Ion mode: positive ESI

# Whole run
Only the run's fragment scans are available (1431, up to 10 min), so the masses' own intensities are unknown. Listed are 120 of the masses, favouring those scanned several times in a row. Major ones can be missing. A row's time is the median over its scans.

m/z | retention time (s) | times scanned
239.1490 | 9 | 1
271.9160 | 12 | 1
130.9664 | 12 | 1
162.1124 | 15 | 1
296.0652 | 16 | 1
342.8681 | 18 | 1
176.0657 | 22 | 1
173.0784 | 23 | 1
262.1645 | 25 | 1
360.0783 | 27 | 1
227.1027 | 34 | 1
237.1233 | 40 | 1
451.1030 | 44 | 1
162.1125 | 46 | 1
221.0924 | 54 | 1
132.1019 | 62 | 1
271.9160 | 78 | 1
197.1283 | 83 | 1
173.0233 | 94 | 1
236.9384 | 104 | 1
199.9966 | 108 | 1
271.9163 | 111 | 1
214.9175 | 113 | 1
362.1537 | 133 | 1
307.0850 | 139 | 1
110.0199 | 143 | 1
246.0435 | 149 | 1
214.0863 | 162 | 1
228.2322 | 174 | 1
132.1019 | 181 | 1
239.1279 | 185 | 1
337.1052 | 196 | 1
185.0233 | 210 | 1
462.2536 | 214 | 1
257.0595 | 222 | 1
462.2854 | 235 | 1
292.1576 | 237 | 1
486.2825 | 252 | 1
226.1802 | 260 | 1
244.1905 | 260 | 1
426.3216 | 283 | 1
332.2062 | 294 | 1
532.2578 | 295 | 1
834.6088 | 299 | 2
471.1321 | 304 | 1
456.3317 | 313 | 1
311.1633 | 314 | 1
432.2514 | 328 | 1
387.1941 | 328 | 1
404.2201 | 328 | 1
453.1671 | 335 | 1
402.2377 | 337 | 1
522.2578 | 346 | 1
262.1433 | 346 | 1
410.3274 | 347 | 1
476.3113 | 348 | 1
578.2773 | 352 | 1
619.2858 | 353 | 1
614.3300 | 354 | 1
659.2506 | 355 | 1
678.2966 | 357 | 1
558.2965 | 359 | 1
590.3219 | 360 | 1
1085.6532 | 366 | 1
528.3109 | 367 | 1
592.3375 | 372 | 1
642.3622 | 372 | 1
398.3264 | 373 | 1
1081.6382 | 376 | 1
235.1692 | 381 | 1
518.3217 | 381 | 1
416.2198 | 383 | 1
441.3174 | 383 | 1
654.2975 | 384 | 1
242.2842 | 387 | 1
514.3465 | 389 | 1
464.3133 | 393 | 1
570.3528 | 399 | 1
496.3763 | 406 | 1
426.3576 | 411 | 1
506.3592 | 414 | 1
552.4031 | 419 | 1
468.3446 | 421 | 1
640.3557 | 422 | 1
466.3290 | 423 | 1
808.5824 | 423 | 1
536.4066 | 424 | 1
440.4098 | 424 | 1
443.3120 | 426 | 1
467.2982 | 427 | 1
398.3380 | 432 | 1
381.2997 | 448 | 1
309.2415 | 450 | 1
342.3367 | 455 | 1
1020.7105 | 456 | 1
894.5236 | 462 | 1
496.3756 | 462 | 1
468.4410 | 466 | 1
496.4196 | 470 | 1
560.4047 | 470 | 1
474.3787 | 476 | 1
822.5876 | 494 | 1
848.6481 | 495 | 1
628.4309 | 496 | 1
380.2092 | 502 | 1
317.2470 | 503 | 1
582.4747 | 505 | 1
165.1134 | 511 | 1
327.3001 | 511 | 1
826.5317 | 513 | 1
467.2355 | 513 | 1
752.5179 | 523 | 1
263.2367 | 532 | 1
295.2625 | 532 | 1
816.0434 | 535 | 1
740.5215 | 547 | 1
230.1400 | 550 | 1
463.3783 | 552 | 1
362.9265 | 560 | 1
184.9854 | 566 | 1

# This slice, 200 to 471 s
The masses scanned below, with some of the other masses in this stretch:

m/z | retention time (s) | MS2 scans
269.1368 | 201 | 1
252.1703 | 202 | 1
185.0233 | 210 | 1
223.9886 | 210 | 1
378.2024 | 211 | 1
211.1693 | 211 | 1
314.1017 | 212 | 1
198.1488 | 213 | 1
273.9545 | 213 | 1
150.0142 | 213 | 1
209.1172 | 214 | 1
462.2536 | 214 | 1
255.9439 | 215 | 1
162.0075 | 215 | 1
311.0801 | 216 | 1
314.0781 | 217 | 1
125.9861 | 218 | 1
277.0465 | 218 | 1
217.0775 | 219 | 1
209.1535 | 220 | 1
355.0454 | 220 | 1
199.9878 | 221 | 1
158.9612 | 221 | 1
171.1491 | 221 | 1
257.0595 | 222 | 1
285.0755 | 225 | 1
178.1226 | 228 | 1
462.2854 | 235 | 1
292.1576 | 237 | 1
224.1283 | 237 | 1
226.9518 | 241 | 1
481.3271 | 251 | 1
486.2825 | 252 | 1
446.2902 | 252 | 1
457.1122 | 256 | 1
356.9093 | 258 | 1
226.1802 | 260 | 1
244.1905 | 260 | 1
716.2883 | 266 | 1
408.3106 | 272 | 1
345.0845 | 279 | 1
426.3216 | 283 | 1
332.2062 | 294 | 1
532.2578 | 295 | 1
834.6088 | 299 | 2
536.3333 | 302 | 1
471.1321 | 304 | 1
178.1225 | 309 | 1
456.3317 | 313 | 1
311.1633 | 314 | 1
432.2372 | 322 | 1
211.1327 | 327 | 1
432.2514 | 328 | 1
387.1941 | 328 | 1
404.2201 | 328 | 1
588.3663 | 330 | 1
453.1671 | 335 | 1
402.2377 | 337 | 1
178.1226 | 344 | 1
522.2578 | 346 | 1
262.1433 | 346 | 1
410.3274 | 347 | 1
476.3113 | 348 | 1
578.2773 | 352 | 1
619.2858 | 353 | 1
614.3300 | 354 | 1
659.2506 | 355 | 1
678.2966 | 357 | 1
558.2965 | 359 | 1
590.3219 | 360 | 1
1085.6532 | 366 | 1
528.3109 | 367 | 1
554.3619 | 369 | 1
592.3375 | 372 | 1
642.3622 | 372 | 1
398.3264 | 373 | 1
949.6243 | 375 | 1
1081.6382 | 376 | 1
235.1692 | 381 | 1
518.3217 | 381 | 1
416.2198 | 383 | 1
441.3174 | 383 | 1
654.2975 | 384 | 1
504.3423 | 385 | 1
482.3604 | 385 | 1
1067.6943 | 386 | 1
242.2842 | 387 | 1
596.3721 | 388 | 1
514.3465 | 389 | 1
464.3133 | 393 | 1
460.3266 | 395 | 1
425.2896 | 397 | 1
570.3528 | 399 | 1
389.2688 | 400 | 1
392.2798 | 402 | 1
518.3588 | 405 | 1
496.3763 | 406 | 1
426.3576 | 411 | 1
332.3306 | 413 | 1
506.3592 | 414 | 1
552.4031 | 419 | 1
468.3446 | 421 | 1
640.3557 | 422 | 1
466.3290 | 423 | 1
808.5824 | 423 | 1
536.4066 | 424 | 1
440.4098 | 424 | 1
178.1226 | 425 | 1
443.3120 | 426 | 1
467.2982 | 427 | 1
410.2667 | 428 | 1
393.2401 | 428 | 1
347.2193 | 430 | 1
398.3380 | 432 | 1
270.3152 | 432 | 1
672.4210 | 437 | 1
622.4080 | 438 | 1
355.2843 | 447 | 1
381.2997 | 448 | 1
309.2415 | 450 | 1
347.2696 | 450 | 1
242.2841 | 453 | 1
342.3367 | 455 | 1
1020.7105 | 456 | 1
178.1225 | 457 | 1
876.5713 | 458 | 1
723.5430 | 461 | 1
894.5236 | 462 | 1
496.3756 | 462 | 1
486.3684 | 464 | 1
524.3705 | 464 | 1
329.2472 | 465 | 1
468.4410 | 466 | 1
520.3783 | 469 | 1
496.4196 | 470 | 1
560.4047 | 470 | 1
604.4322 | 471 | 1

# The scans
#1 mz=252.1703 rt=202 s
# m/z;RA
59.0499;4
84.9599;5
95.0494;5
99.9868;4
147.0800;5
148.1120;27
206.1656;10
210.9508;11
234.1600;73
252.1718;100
Best ion formula, uncertain: C13H22N3O2+. Confidence 0.67.
Peaks:
59.0499: C3H7O+
95.0494: C6H7O+
147.0800: C10H11O+
148.1120: C10H14N+
206.1656: C12H20N3+ loss of CH2O2
234.1600: C13H20N3O+ loss of H2O
252.1718: C13H22N3O2+ precursor

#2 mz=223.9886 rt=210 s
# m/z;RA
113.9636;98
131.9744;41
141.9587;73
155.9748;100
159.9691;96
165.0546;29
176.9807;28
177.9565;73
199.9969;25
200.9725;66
Likely inorganic or metal-containing ion. Confidence 0.80.

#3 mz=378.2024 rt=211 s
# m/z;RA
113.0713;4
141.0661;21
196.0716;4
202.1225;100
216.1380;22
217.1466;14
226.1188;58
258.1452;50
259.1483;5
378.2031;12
Ranked ion formulas (unconfirmed): C19H28N3O5+ 0.80. Top candidate: [M+H]+ of C19H27N3O5. Assuming C19H28N3O5+: assigned ions: 258.1452 C11H20N3O4+, 226.1188 C10H16N3O3+, 216.1380 C14H18NO+, 202.1225 C13H16NO+, 196.0716 C8H10N3O3+, 141.0661 C6H9N2O2+.

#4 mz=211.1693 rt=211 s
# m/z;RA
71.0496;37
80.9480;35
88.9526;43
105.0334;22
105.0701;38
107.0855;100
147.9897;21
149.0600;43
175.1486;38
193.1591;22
C13H23O2+; most likely C13H22O2 as [M+H]+. No structure assigned. Confidence 0.86.
Chance of each structure for C13H22O2 [M+H]+:
C=C1CCC(O)C(C)(C)C1CCC(C)=O 7%
CC(=O)CCC=C(C)CCC(=O)C(C)C (in silico) 6%
4-(4-hydroxy-2,6,6-trimethylcyclohexen-1-yl)butan-2-one, CC(=O)CCC1=C(C)CC(O)CC1(C)C 4%
other 83%
Peaks:
71.0496: C4H7O+
105.0701: C8H9+
107.0855: C8H11+
175.1486: C13H19+ loss of 2 H2O
193.1591: C13H21O+ loss of H2O

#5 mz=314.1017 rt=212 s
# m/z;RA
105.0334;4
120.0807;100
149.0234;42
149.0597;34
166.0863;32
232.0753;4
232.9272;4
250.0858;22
Likely 2-[(1-carboxy-2-phenylethyl)carbamoyl]benzoic acid, O=C(O)c1ccccc1C(=O)NC(Cc1ccccc1)C(=O)O (C17H15NO5, [M+H]+). Confidence 0.76.
Chance of each structure for C17H15NO5 [M+H]+:
2-[(1-carboxy-2-phenylethyl)carbamoyl]benzoic acid, O=C(O)c1ccccc1C(=O)NC(Cc1ccccc1)C(=O)O 76%
other 24%
Peaks:
105.0334: C7H5O+ benzoyl
120.0807: C8H10N+ phenylalanine immonium
149.0234: C8H5O3+ (piece *C(=O)c1ccccc1C(=O)O)
149.0597: C9H9O2+ (piece *C(Cc1ccccc1)C(=O)O)
166.0863: C9H12NO2+ (piece *NC(Cc1ccccc1)C(=O)O)
232.0753: C16H10NO+
250.0858: C16H12NO2+ loss of CH2O2 + H2O

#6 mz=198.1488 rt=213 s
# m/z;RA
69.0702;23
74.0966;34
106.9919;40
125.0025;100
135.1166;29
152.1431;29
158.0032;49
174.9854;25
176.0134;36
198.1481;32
Best ion formula, uncertain: C11H20NO2+. Some main peaks are unassigned, so the spectrum may be mixed.

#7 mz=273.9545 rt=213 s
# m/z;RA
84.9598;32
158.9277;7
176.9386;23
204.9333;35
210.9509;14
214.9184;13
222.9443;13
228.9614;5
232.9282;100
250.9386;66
Likely inorganic or metal-containing ion. Confidence 0.80.

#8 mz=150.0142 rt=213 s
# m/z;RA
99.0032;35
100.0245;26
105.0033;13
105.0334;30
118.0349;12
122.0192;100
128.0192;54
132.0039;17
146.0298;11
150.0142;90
Losses from the precursor: H2O to 132.0039, CO to 122.0192.

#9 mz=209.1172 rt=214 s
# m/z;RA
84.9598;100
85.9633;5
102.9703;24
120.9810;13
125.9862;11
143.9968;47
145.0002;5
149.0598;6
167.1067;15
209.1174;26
Ion formula C12H17O3+; adduct and structure open. A better scan would help confirm this. Some main peaks are unassigned, so the spectrum may be mixed.

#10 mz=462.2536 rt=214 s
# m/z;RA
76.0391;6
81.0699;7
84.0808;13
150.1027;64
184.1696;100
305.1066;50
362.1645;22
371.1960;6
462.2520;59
Ranked ion formulas (unconfirmed): C31H32N3O+ 0.69; C23H36N5O3S+ 0.11. Top candidate: [M+H]+ of C31H31N3O. Assuming C31H32N3O+: fragment formulas: 362.1645 C25H20N3+, 305.1066 C22H13N2+, 184.1696 C11H22NO+, 150.1027 C8H12N3+, 84.0808 C5H10N+, 81.0699 C6H9+.

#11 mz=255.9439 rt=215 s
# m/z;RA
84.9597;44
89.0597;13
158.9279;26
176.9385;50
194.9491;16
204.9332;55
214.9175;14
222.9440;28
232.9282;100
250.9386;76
Likely inorganic or metal-containing ion. Confidence 0.80.

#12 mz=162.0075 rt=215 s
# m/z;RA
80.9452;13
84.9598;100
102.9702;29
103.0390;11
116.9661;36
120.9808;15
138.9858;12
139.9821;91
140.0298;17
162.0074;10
Likely inorganic or metal-containing ion. Confidence 0.80.

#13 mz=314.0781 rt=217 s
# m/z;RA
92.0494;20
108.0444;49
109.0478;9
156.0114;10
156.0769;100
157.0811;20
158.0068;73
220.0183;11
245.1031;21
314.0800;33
Small ions: 156.0769 C6H10N3O2+, 108.0444 C6H6NO+, 92.0494 C6H6N+.

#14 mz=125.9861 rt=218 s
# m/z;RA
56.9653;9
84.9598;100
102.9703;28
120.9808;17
Likely calcium adduct ion: CaC3H4NO2+. Confidence 0.65.

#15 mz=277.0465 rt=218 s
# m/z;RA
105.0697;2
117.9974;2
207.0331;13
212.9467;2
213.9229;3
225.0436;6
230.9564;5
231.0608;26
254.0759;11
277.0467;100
Likely inorganic or metal-containing ion. A better scan would help confirm this. Confidence 0.78.

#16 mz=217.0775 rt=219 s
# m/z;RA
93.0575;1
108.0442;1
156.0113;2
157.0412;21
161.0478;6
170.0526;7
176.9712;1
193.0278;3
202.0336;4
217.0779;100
Best ion formula, uncertain: C13H14OP+.

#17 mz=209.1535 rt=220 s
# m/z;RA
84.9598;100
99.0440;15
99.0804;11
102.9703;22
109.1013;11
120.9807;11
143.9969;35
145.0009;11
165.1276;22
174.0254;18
Ion formula C13H21O2+; adduct and structure open. A better scan would help confirm this. Some main peaks are unassigned, so the spectrum may be mixed.

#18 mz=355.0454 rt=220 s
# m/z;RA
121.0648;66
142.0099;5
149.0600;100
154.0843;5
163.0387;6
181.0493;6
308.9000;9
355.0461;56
Small ions: 121.0648 C8H9O+. Ranked ion formulas (unconfirmed): C18H11O8+ 0.69; C10H17N2O8P2+ 0.14.

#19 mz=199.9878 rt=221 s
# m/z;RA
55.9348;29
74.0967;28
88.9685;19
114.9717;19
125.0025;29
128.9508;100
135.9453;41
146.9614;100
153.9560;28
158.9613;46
Likely inorganic or metal-containing ion. Confidence 0.80.

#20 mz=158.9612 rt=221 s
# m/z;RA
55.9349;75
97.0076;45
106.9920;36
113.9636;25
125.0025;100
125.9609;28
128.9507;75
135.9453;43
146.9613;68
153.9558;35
Likely inorganic or metal-containing ion. Confidence 0.80.

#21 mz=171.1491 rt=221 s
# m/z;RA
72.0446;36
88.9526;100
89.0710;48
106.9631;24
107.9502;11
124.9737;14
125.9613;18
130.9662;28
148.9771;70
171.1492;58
Ion formula C9H19N2O+; adduct and structure open. A better scan would help confirm this. Some main peaks are unassigned, so the spectrum may be mixed.

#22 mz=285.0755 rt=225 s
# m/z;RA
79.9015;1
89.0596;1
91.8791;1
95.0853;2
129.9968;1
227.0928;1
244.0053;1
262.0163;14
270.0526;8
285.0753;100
C16H13O5+; most likely C16H12O5 as [M+H]+. No structure assigned.

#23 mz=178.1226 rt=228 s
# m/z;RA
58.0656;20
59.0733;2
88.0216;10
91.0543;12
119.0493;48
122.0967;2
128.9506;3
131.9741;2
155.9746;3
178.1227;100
Ion formula C11H16NO+; adduct and structure open. Confidence 1.00.
Chance of each structure for C11H16NO [M]+:
(3-formylphenyl)methyl-trimethylazanium, C[N+](C)(C)Cc1cccc(C=O)c1 34%
(2-formylphenyl)methyl-trimethylazanium, C[N+](C)(C)Cc1ccccc1C=O 27%
trimethyl(phenacyl)azanium, C[N+](C)(C)CC(=O)c1ccccc1 16%
(4-formylphenyl)methyl-trimethylazanium, C[N+](C)(C)Cc1ccc(C=O)cc1 4%
other 19%
Peaks:
58.0656: C3H8N+
91.0543: C7H7+ loss of C4H9NO
119.0493: C8H7O+ loss of C3H9N
178.1227: C11H16NO+ precursor

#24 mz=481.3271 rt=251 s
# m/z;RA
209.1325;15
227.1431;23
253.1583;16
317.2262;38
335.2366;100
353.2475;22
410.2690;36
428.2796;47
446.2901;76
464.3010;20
[M+NH4]+ of C26H41NO6; best candidate, uncertain: 7-oxo-glycodeoxycholate, CC(CCC(=O)NCC(=O)O)C1CCC2C3C(=O)CC4CC(O)CCC4(C)C3CC(O)C12C. Confidence 0.61.
Chance of each structure for C26H41NO6 [M+NH4]+:
7-oxo-glycodeoxycholate, CC(CCC(=O)NCC(=O)O)C1CCC2C3C(=O)CC4CC(O)CCC4(C)C3CC(O)C12C 61%
other 39%
Peaks:
209.1325: C16H17+
227.1431: C16H19O+
253.1583: C18H21O+
317.2262: C24H29+
335.2366: C24H31O+
353.2475: C24H33O2+
410.2690: C26H36NO3+
428.2796: C26H38NO4+ loss of 2 H2O + NH3
446.2901: C26H40NO5+ loss of H2O + NH3
464.3010: C26H42NO6+ loss of NH3

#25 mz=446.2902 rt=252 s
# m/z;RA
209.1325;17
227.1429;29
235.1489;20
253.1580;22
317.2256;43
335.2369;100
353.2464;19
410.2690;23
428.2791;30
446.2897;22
Elutes with scan 24, and the two masses fit one molecule, C26H41NO6, as [M+NH4]+ there and [M+H-H2O]+ here. So this ion is probably C26H40NO5+.
Peaks:
209.1325: C16H17+
227.1429: C16H19O+
235.1489: C18H19+
253.1580: C18H21O+
317.2256: C24H29+
335.2369: C24H31O+
353.2464: C24H33O2+ loss of C2H7NO3
410.2690: C26H36NO3+ loss of 2 H2O
428.2791: C26H38NO4+ loss of H2O
446.2897: C26H40NO5+ precursor

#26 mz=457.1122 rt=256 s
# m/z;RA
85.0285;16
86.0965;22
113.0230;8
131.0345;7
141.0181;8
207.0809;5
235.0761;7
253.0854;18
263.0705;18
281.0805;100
Losses from the precursor: C6H8O6 to 281.0805. Small ions: 113.0230 C5H5O3+, 86.0965 C5H12N+, 85.0285 C4H5O2+. Ranked ion formulas (unconfirmed): C17H22N4O9P+ 0.40.

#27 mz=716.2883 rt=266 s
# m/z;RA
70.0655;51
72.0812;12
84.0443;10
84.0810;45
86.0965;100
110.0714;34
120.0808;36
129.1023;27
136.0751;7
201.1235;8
Small ions: 129.1023 C6H13N2O+, 120.0808 C8H10N+, 110.0714 C5H8N3+, 86.0965 C5H12N+, 84.0810 C5H10N+, 84.0443 C4H6NO+, 72.0812 C4H10N+, 70.0655 C4H8N+.

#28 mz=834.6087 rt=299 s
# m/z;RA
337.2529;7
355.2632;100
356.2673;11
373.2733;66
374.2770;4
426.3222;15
Ion formula C48H84NO10+; adduct and structure open. Confidence 0.95.
Peaks:
337.2529: C24H33O+
355.2632: C24H35O2+
373.2733: C24H37O3+
426.3222: C24H44NO5+

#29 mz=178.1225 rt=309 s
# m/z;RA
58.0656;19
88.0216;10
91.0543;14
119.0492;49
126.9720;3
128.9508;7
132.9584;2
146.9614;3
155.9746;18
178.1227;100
Ion formula C11H16NO+; adduct and structure open. Confidence 1.00.
Chance of each structure for C11H16NO [M]+:
trimethyl(phenacyl)azanium, C[N+](C)(C)CC(=O)c1ccccc1 23%
(3-formylphenyl)methyl-trimethylazanium, C[N+](C)(C)Cc1cccc(C=O)c1 18%
(2-formylphenyl)methyl-trimethylazanium, C[N+](C)(C)Cc1ccccc1C=O 17%
(4-formylphenyl)methyl-trimethylazanium, C[N+](C)(C)Cc1ccc(C=O)cc1 4%
other 38%
Peaks:
58.0656: C3H8N+
91.0543: C7H7+ loss of C4H9NO
119.0492: C8H7O+ loss of C3H9N
178.1227: C11H16NO+ precursor

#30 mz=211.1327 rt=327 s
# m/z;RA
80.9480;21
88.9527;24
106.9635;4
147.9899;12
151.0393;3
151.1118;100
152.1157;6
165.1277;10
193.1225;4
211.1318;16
C12H19O3+; most likely C12H18O3 as [M+H]+. No structure assigned. Confidence 0.86.
Chance of each structure for C12H18O3 [M+H]+:
Jasmonic acid, CCC=CCC1C(=O)CCC1CC(=O)O 21%
CCCc1oc(CCC(=O)O)c(C)c1C (in silico) 9%
other 70%
Peaks:
151.1118: C10H15O+ loss of C2H4O2
165.1277: C11H17O+ loss of CH2O2
211.1318: C12H19O3+ precursor

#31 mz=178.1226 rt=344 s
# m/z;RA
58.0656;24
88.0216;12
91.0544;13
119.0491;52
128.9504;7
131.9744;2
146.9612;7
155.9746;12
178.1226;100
Ion formula C11H16NO+; adduct and structure open. Confidence 1.00.
Chance of each structure for C11H16NO [M]+:
trimethyl(phenacyl)azanium, C[N+](C)(C)CC(=O)c1ccccc1 23%
(3-formylphenyl)methyl-trimethylazanium, C[N+](C)(C)Cc1cccc(C=O)c1 18%
(2-formylphenyl)methyl-trimethylazanium, C[N+](C)(C)Cc1ccccc1C=O 17%
(4-formylphenyl)methyl-trimethylazanium, C[N+](C)(C)Cc1ccc(C=O)cc1 4%
other 38%
Peaks:
58.0656: C3H8N+
91.0544: C7H7+ loss of C4H9NO
119.0491: C8H7O+ loss of C3H9N
178.1226: C11H16NO+ precursor

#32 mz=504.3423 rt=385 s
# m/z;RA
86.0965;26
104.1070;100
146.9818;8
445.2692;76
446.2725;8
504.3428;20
Ion formula C24H52NNaO6P+; adduct and structure open. Confidence 1.00. Class: Glycerophospholipids.
Peaks:
86.0965: C5H12N+
104.1070: C5H14NO+
146.9818: C2H5NaO4P+
445.2692: C21H43NaO6P+ loss of C3H9N
504.3428: C24H52NNaO6P+ precursor

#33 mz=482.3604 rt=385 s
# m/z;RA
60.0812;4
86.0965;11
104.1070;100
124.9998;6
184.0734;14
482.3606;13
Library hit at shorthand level: LPC O-16:0 | C24H52NO6P | [M+H]+.
Peaks:
60.0812: C3H10N+
86.0965: C5H12N+
104.1070: C5H14NO+
124.9998: C2H6O4P+
184.0734: C5H15NO4P+
482.3606: C24H53NO6P+ precursor

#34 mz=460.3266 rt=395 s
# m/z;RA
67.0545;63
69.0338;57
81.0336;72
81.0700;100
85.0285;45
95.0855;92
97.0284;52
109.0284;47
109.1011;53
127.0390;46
A weak lead: FA 18:2 ester of glucose, C24H42O7, [M+NH4]+. Confidence 0.51.
Peaks:
67.0545: C5H7+
69.0338: C4H5O+
81.0336: C5H5O+
81.0700: C6H9+
85.0285: C4H5O2+
95.0855: C7H11+
97.0284: C5H5O2+
109.0284: C6H5O2+
109.1011: C8H13+
127.0390: C6H7O3+

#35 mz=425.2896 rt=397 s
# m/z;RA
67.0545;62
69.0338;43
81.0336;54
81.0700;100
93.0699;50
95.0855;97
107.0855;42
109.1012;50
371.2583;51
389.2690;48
Comes out with scan 34, and the two masses fit one molecule, C24H42O7, as [M+NH4]+ there and [M+H-H2O]+ here. The ion is then C24H41O6+.
Peaks:
67.0545: C5H7+
81.0700: C6H9+
93.0699: C7H9+
95.0855: C7H11+
107.0855: C8H11+
109.1012: C8H13+
389.2690: C24H37O4+ loss of 2 H2O

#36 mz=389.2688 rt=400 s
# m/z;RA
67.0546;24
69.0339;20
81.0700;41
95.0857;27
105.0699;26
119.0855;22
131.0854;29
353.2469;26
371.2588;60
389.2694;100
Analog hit: Prostaglandin A1 | CCCCCC(O)C=CC1C=CC(=O)C1CCCCCCC(=O)O | [M+H-H2O]+ | delta +70.0419 | +C4H6O. Ion formula C24H37O4+. Treat the relationship as a lead only.
Peaks:
67.0546: C5H7+
81.0700: C6H9+
95.0857: C7H11+
105.0699: C8H9+
119.0855: C9H11+
131.0854: C10H11+
353.2469: C24H33O2+ loss of 2 H2O
371.2588: C24H35O3+ loss of H2O
389.2694: C24H37O4+ precursor

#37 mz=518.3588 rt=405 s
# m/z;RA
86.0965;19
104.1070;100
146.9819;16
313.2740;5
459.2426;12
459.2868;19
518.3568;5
Probably LPC O-17:0, C25H54NO6P, as [M+Na]+. Confidence 0.73.
Peaks:
86.0965: C5H12N+
104.1070: C5H14NO+
146.9819: C2H5NaO4P+
313.2740: C19H37O3+
518.3568: C25H54NNaO6P+ precursor

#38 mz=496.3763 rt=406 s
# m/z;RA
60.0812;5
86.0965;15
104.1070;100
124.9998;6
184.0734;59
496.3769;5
Appears at about the same time as scan 37, and the two masses fit one molecule, C25H54NO6P, as [M+Na]+ there and [M+H]+ here. Probably LPC O-17:0, C25H54NO6P, as [M+H]+. Confidence 0.79.
Peaks:
60.0812: C3H10N+
86.0965: C5H12N+
104.1070: C5H14NO+
124.9998: C2H6O4P+
184.0734: C5H15NO4P+
496.3769: C25H55NO6P+ precursor

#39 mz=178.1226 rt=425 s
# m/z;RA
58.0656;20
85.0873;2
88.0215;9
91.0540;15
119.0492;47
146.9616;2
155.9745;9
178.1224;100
Ion formula C11H16NO+; adduct and structure open. Confidence 1.00.
Chance of each structure for C11H16NO [M]+:
(3-formylphenyl)methyl-trimethylazanium, C[N+](C)(C)Cc1cccc(C=O)c1 34%
(2-formylphenyl)methyl-trimethylazanium, C[N+](C)(C)Cc1ccccc1C=O 27%
trimethyl(phenacyl)azanium, C[N+](C)(C)CC(=O)c1ccccc1 16%
(4-formylphenyl)methyl-trimethylazanium, C[N+](C)(C)Cc1ccc(C=O)cc1 4%
other 19%
Peaks:
58.0656: C3H8N+
91.0540: C7H7+ loss of C4H9NO
119.0492: C8H7O+ loss of C3H9N
178.1224: C11H16NO+ precursor

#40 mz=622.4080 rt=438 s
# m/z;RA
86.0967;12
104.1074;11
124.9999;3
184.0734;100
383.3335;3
C31H61NO9P+; most likely C31H61NO9P as [M]+. No structure assigned. Confidence 0.94. Class: Glycerophospholipids.
Peaks:
86.0967: C5H12N+
104.1074: C5H14NO+
184.0734: C5H15NO4P+

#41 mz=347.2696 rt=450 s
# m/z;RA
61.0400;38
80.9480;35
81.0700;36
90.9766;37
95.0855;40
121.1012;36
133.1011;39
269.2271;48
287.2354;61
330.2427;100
C21H35N2O2+; most likely C21H34N2O2 as [M+H]+. No structure assigned. Confidence 0.86.
Chance of each structure for C21H34N2O2 [M+H]+:
CCCCCC=CCC=CCC=CCC=CCCCC(=O)NC(N)=O (in silico) 19%
other 81%
Peaks:
81.0700: C6H9+
95.0855: C7H11+
121.1012: C9H13+
133.1011: C10H13+
269.2271: C20H29+ loss of CH6N2O2
330.2427: C21H32NO2+ loss of NH3

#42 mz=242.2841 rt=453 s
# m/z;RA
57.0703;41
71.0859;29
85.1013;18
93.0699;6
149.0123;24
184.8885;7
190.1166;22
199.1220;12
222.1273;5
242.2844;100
Ion formula C16H36N+; adduct and structure open. Confidence 0.99.
Peaks:
57.0703: C4H9+
71.0859: C5H11+
85.1013: C6H13+
242.2844: C16H36N+ precursor

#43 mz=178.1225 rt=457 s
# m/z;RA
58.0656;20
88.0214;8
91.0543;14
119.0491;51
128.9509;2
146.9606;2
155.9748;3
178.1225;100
Ion formula C11H16NO+; adduct and structure open. Confidence 1.00.
Chance of each structure for C11H16NO [M]+:
(3-formylphenyl)methyl-trimethylazanium, C[N+](C)(C)Cc1cccc(C=O)c1 34%
(2-formylphenyl)methyl-trimethylazanium, C[N+](C)(C)Cc1ccccc1C=O 27%
trimethyl(phenacyl)azanium, C[N+](C)(C)CC(=O)c1ccccc1 16%
(4-formylphenyl)methyl-trimethylazanium, C[N+](C)(C)Cc1ccc(C=O)cc1 4%
other 19%
Peaks:
58.0656: C3H8N+
91.0543: C7H7+ loss of C4H9NO
119.0491: C8H7O+ loss of C3H9N
178.1225: C11H16NO+ precursor

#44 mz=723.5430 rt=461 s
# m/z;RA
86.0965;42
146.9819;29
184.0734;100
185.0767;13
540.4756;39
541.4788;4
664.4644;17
Best ion formula, uncertain: C39H77N2NaO6P+. Confidence 0.75.
Peaks:
86.0965: C5H12N+
146.9819: C2H5NaO4P+

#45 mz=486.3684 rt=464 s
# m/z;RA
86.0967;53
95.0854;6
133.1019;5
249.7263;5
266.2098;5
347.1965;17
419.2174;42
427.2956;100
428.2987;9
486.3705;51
Ion formula C25H54NNaO4P+; adduct and structure open. Another ion of the same compound would help confirm this. Confidence 0.96.
Peaks:
86.0967: C5H12N+
95.0854: C7H11+
133.1019: C10H13+
427.2956: C22H45NaO4P+ loss of C3H9N
486.3705: C25H54NNaO4P+ precursor

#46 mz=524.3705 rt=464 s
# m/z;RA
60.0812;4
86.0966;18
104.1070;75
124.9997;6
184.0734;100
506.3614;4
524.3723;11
Level 3: LPC 18:0 | C26H54NO7P | [M+H]+. The spectrum gives chain length, not branching or attachment site.
Peaks:
86.0966: C5H12N+
104.1070: C5H14NO+
124.9997: C2H6O4P+
184.0734: C5H15NO4P+
506.3614: C26H53NO6P+ loss of H2O
524.3723: C26H55NO7P+ precursor

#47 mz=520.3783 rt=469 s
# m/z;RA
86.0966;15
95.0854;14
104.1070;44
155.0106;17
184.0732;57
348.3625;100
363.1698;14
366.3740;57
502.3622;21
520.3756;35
Ion formula C27H55NO6P+; adduct and structure open. Confidence 0.96.
Peaks:
86.0966: C5H12N+
95.0854: C7H11+
104.1070: C5H14NO+
155.0106: C3H8O5P+
184.0732: C5H15NO4P+
348.3625: C24H46N+
366.3740: C24H48NO+
520.3756: C27H55NO6P+ precursor

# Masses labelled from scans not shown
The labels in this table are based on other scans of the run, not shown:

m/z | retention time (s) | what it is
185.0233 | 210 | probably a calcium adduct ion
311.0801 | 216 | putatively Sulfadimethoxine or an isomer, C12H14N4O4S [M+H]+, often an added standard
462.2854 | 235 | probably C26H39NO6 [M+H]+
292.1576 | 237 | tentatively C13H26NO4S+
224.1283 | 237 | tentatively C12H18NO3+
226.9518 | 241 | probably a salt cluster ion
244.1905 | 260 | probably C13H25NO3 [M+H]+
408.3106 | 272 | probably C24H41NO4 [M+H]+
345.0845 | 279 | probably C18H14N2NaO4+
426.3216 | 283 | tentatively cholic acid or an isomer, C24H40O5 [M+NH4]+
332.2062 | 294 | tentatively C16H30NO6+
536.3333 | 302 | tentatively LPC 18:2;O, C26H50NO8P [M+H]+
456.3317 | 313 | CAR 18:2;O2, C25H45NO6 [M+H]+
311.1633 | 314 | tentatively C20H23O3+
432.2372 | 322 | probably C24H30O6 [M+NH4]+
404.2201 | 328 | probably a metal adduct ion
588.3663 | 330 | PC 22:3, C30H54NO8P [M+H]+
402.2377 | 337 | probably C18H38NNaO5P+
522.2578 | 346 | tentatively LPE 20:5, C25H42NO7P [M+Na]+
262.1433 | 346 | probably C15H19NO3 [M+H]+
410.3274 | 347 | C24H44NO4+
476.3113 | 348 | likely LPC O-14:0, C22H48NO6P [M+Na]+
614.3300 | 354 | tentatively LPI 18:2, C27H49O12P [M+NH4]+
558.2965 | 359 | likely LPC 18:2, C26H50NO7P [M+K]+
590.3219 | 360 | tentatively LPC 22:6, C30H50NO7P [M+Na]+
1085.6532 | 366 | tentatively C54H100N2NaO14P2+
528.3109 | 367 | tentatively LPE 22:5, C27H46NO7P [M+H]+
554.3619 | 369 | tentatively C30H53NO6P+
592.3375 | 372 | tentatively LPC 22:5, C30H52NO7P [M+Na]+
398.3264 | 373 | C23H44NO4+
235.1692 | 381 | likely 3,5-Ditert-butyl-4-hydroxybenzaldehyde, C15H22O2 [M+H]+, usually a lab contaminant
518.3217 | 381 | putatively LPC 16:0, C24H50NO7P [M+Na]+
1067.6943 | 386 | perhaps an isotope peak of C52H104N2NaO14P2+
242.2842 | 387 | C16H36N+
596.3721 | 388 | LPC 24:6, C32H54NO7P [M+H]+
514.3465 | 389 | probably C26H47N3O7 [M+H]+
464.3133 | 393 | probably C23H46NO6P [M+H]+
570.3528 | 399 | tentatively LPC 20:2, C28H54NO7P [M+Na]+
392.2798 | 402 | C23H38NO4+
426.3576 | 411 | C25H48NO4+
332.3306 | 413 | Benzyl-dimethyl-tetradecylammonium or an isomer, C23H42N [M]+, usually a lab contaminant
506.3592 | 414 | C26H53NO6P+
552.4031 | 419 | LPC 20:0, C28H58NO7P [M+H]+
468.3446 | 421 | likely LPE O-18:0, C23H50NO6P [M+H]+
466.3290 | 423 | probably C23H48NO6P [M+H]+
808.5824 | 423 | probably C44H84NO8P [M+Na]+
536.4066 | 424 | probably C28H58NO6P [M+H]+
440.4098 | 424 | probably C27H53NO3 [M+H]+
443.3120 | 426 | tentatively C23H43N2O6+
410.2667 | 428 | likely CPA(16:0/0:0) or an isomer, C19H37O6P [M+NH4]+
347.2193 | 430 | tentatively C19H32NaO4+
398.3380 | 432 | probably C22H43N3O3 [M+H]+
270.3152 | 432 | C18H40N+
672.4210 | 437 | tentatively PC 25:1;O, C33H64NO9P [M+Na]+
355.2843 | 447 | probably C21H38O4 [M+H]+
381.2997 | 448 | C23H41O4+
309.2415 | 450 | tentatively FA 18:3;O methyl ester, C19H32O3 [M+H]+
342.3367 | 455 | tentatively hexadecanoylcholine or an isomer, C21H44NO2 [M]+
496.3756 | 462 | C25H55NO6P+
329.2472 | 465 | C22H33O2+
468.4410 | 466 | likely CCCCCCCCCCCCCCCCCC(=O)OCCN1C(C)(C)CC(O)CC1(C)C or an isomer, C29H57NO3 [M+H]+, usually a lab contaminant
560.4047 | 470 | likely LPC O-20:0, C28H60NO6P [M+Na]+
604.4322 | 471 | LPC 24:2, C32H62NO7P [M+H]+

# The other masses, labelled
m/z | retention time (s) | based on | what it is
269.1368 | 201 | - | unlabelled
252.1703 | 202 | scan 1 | tentatively C13H22N3O2+
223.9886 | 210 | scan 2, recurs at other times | probably an inorganic or metal-containing ion (perhaps background, or a peak's tail)
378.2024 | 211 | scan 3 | unlabelled
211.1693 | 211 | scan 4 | probably C13H22O2 [M+H]+
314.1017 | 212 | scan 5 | likely 2-[(1-carboxy-2-phenylethyl)carbamoyl]benzoic acid, C17H15NO5 [M+H]+
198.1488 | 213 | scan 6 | tentatively C11H20NO2+ (the spectrum may be mixed)
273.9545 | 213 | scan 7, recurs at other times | probably an inorganic or metal-containing ion (perhaps background, or a peak's tail)
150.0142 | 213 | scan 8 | unlabelled
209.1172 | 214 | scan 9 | probably C12H17O3+ (the spectrum may be mixed)
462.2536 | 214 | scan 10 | unlabelled
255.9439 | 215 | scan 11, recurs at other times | probably an inorganic or metal-containing ion (perhaps background, or a peak's tail)
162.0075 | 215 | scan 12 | probably an inorganic or metal-containing ion
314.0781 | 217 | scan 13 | unlabelled
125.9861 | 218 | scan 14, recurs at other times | probably a calcium adduct ion (perhaps background, or a peak's tail)
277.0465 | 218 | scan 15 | probably an inorganic or metal-containing ion
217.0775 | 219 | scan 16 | tentatively C13H14OP+
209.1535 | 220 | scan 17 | probably C13H21O2+ (the spectrum may be mixed)
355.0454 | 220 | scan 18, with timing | probably [M+2Na-H]+ of the molecule that gives 311.0801 (putatively Sulfadimethoxine or an isomer), often an added standard
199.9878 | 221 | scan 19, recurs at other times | probably an inorganic or metal-containing ion (perhaps background, or a peak's tail)
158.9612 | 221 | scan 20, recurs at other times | probably an inorganic or metal-containing ion (perhaps background, or a peak's tail)
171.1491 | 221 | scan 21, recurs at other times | probably C9H19N2O+ (the spectrum may be mixed) (perhaps background, or a peak's tail)
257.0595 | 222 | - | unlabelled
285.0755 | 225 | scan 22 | probably C16H12O5 [M+H]+
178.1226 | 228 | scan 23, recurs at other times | C11H16NO+ (perhaps background, or a peak's tail)
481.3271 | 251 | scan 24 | tentatively 7-oxo-glycodeoxycholate, C26H41NO6 [M+NH4]+
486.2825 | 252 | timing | probably [M+Na]+ of the molecule that gives 481.3271 (tentatively 7-oxo-glycodeoxycholate)
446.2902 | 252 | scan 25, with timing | probably [M+H-H2O]+ of the molecule that gives 481.3271 (tentatively 7-oxo-glycodeoxycholate)
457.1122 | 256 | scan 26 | unlabelled
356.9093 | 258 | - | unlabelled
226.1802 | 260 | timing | probably [M+H-H2O]+ of the molecule that gives 244.1905 (C13H25NO3)
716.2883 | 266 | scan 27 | unlabelled
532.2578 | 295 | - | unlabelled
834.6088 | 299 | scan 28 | C48H84NO10+
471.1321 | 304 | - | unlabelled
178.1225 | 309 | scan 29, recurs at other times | C11H16NO+ (perhaps background, or a peak's tail)
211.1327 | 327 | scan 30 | probably C12H18O3 [M+H]+
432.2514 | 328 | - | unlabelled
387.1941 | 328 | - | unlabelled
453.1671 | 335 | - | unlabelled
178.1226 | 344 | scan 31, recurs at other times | C11H16NO+ (perhaps background, or a peak's tail)
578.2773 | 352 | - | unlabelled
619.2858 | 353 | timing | probably [M+Na]+ of the molecule that gives 614.3300 (tentatively LPI 18:2)
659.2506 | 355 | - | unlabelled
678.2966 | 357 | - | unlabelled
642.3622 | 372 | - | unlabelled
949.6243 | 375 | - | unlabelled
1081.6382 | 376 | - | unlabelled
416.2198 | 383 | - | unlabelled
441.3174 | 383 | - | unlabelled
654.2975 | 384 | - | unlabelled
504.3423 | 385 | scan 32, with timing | probably [M+Na]+ of the molecule that gives 482.3604 (putatively LPC O-16:0)
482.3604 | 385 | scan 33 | putatively LPC O-16:0, C24H52NO6P [M+H]+
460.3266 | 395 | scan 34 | tentatively FA 18:2 ester of glucose, C24H42O7 [M+NH4]+
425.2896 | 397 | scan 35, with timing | probably [M+H-H2O]+ of the molecule that gives 460.3266 (tentatively FA 18:2 ester of glucose)
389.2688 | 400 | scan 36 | C24H37O4+
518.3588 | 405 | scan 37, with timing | probably [M+Na]+ of the molecule that gives 496.3763 (likely LPC O-17:0)
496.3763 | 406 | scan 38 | likely LPC O-17:0, C25H54NO6P [M+H]+
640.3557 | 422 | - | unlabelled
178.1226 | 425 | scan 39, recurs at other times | C11H16NO+ (perhaps background, or a peak's tail)
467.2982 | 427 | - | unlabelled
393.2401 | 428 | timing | probably [M+H]+ of the molecule that gives 410.2667 (likely CPA(16:0/0:0) or an isomer)
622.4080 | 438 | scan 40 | probably C31H61NO9P [M]+
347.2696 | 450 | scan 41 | probably C21H34N2O2 [M+H]+
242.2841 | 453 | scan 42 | C16H36N+
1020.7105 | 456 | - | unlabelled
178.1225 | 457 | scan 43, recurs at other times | C11H16NO+ (perhaps background, or a peak's tail)
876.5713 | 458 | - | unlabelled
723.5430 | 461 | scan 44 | tentatively C39H77N2NaO6P+
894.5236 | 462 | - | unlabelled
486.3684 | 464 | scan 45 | probably C25H54NNaO4P+
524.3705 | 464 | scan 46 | LPC 18:0, C26H54NO7P [M+H]+
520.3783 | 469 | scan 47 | C27H55NO6P+
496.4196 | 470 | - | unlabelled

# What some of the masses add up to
- At 216 s, 2 masses probably come from one molecule, putatively Sulfadimethoxine or an isomer (C12H14N4O4S), often an added standard: 311.0801 [M+H]+ and 355.0454 [M+2Na-H]+.
- At 251 s, 3 masses probably come from one molecule, tentatively 7-oxo-glycodeoxycholate (C26H41NO6): 481.3271 [M+NH4]+, 486.2825 [M+Na]+ and 446.2902 [M+H-H2O]+.
- At 260 s, 2 masses probably come from one molecule, C13H25NO3: 244.1905 [M+H]+ and 226.1802 [M+H-H2O]+.
- At 354 s, 2 masses probably come from one molecule, tentatively LPI 18:2 (C27H49O12P): 614.3300 [M+NH4]+ and 619.2858 [M+Na]+.
- At 385 s, 2 masses probably come from one molecule, putatively LPC O-16:0 (C24H52NO6P): 482.3604 [M+H]+ and 504.3423 [M+Na]+.
- At 395 s, 2 masses probably come from one molecule, tentatively FA 18:2 ester of glucose (C24H42O7): 460.3266 [M+NH4]+ and 425.2896 [M+H-H2O]+.
- At 406 s, 2 masses probably come from one molecule, likely LPC O-17:0 (C25H54NO6P): 496.3763 [M+H]+ and 518.3588 [M+Na]+.
- At 428 s, 2 masses probably come from one molecule, likely CPA(16:0/0:0) or an isomer (C19H37O6P): 410.2667 [M+NH4]+ and 393.2401 [M+H]+.